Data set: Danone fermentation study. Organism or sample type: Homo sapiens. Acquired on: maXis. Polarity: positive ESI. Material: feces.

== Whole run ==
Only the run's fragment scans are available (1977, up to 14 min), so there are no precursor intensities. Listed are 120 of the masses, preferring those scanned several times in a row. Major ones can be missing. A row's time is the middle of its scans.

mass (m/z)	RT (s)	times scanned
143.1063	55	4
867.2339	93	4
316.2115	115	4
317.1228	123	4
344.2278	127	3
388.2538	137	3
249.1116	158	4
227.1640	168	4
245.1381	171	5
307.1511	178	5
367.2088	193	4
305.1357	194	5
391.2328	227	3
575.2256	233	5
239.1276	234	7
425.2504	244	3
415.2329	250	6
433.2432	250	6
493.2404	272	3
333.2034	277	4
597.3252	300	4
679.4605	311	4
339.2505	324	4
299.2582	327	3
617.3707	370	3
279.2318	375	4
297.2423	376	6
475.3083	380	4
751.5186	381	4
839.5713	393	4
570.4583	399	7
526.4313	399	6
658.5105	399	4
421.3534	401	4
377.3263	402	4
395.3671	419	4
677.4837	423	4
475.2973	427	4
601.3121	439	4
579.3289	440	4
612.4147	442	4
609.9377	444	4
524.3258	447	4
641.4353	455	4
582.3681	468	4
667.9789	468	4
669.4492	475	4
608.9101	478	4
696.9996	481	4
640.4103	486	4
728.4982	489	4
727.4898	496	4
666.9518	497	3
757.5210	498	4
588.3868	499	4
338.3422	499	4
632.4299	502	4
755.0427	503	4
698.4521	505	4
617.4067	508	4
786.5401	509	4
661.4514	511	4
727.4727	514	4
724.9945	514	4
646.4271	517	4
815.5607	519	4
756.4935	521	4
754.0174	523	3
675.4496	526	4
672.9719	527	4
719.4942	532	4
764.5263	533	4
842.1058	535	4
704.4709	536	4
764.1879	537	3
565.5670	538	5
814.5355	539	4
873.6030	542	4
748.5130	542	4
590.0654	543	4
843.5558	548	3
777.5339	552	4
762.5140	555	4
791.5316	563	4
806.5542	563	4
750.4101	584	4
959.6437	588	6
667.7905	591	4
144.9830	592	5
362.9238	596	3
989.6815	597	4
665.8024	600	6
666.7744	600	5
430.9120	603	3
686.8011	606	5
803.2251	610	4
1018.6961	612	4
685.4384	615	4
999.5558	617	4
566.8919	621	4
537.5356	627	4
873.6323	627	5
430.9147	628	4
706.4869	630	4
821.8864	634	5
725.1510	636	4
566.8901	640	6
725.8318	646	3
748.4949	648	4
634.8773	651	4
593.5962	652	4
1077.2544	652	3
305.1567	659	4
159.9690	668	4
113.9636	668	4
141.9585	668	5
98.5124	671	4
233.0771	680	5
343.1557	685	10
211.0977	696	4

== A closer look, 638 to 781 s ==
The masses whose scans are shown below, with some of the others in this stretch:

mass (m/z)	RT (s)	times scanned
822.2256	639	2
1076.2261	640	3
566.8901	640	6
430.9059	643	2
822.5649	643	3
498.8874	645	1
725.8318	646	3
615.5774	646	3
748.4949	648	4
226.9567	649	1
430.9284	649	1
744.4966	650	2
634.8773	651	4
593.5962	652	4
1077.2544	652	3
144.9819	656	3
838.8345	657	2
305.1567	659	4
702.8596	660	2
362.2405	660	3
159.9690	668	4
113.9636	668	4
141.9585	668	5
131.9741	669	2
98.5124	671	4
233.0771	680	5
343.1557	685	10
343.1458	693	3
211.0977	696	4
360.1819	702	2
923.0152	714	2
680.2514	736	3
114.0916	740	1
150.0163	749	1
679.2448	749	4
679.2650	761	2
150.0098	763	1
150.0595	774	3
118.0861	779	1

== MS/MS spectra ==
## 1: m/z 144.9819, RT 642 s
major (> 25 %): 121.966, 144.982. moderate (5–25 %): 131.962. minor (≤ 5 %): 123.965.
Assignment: Reads as inorganic or metal-containing ion.

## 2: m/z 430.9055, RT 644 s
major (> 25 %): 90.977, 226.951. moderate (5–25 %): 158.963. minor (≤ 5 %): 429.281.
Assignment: Reads as inorganic or metal-containing ion.

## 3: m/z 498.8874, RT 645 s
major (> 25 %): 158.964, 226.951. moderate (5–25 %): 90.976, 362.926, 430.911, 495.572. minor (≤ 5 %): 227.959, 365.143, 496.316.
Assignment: Reads as inorganic or metal-containing ion.

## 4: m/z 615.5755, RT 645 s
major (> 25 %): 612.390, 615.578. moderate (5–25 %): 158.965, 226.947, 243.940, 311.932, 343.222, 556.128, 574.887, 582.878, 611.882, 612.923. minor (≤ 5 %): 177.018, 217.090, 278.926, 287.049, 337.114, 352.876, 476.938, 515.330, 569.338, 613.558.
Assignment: Ion formula probably C38H76N2NaO2+. This ion alone may not settle the call.

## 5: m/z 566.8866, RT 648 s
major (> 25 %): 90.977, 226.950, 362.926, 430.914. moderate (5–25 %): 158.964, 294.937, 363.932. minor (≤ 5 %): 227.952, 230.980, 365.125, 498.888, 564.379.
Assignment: Reads as salt cluster ion.

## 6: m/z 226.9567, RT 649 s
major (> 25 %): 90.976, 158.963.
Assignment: Reads as inorganic or metal-containing ion. A better scan would help confirm this.

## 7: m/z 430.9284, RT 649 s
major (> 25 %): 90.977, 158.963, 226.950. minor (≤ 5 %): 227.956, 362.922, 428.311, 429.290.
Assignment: Reads as inorganic or metal-containing ion.

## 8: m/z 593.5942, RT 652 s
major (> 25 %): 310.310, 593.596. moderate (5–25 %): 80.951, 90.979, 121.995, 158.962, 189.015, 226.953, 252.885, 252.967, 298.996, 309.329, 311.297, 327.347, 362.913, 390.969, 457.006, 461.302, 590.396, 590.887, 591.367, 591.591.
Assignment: Tentatively CCCCCCCCCCCCCCCCCC(=O)NCCNC(=O)CCCCCCCCCCCCCCCCC or a related isomer (C38H76N2O2, [M+H]+). A better scan would help confirm this.
Peak formulas, by exact mass:
  m/z 593.596 precursor
  m/z 310.310 C20H40NO+

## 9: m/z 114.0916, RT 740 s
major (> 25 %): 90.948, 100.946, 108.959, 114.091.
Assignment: Ion formula probably C6H12NO+. A better scan would help confirm this. Much of the strong signal is not assigned to this ion.

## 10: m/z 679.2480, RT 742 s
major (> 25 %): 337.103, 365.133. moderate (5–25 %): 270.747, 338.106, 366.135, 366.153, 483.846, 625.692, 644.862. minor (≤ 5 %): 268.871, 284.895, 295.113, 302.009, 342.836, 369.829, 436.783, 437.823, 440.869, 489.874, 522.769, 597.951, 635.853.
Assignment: Ion formula probably C35H35N8O5S+. A better scan would help confirm this.
Chance of each structure for C35H34N8O5S [M+H]+:
  [C-]#[N+]C(=Cc1cc2c(s1)-c1ccc(N(C)CCOC(=O)NCc3ccc(COc4nc(N)nc5nc[nH]c45)cc3)cc1C2(C)C)C(=O)OC 0.13
  COC(=O)C(C#N)=Cc1cc2c(s1)-c1ccc(N(C)CCOC(=O)NCc3ccc(COc4nc(N)nc5nc[nH]c45)cc3)cc1C2(C)C 0.08
  something else 0.79

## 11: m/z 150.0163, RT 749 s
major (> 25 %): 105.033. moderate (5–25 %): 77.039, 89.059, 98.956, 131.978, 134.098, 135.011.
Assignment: Unassigned.

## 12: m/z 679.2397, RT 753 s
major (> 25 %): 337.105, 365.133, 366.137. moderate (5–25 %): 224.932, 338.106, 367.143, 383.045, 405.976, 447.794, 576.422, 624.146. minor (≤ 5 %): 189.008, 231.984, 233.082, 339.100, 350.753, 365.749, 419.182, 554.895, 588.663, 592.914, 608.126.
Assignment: Ion formula probably C35H35N8O5S+. A better scan would help confirm this.
Chance of each structure for C35H34N8O5S [M+H]+:
  [C-]#[N+]C(=Cc1cc2c(s1)-c1ccc(N(C)CCOC(=O)NCc3ccc(COc4nc(N)nc5nc[nH]c45)cc3)cc1C2(C)C)C(=O)OC 0.21
  COC(=O)C(C#N)=Cc1cc2c(s1)-c1ccc(N(C)CCOC(=O)NCc3ccc(COc4nc(N)nc5nc[nH]c45)cc3)cc1C2(C)C 0.10
  something else 0.69
Peak formulas, by exact mass:
  m/z 189.008 C4H5N4O3S+

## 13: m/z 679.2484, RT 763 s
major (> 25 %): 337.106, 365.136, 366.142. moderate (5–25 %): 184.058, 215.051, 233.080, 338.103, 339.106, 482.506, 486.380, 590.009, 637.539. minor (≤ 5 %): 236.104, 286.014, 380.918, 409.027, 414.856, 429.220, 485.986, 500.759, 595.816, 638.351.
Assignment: Ion formula probably C35H35N8O5S+. A better scan would help confirm this.
Chance of each structure for C35H34N8O5S [M+H]+:
  [C-]#[N+]C(=Cc1cc2c(s1)-c1ccc(N(C)CCOC(=O)NCc3ccc(COc4nc(N)nc5nc[nH]c45)cc3)cc1C2(C)C)C(=O)OC 0.19
  COC(=O)C(C#N)=Cc1cc2c(s1)-c1ccc(N(C)CCOC(=O)NCc3ccc(COc4nc(N)nc5nc[nH]c45)cc3)cc1C2(C)C 0.07
  something else 0.74

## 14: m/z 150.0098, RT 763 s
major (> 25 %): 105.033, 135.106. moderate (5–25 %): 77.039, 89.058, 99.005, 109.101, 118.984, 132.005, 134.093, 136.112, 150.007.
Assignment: Not annotated.

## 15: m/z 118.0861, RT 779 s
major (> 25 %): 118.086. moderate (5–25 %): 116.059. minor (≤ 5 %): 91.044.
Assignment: Ion formula probably C5H12NO2+. A better scan would help confirm this.

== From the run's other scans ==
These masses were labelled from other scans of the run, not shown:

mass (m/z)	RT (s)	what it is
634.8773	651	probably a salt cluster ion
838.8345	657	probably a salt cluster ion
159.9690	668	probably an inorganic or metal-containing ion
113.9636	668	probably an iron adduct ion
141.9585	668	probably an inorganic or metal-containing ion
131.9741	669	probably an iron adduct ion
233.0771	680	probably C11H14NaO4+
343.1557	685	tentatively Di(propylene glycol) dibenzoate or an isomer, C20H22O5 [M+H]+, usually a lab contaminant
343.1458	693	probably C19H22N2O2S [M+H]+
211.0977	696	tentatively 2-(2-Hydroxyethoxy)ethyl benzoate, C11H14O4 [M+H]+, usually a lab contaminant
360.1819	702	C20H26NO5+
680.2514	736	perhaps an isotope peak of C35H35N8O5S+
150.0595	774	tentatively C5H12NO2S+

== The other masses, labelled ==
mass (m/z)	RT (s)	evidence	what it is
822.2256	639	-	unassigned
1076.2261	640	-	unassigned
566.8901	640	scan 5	probably a salt cluster ion
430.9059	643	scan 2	probably an inorganic or metal-containing ion
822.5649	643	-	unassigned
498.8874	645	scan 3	probably an inorganic or metal-containing ion
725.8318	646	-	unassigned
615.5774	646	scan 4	tentatively C38H76N2NaO2+
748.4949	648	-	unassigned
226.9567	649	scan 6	probably an inorganic or metal-containing ion
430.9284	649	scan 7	probably an inorganic or metal-containing ion
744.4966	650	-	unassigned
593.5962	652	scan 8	tentatively CCCCCCCCCCCCCCCCCC(=O)NCCNC(=O)CCCCCCCCCCCCCCCCC or an isomer, C38H76N2O2 [M+H]+, usually a lab contaminant
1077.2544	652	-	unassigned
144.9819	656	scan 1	probably an inorganic or metal-containing ion
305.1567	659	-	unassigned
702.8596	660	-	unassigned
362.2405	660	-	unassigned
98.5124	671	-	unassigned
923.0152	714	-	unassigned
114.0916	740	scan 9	tentatively C6H12NO+ (the spectrum may be mixed)
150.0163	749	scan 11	unassigned
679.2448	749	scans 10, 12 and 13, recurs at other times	tentatively C35H35N8O5S+ (perhaps background, or a peak's tail)
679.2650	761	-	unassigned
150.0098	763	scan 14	unassigned
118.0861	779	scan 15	tentatively C5H12NO2+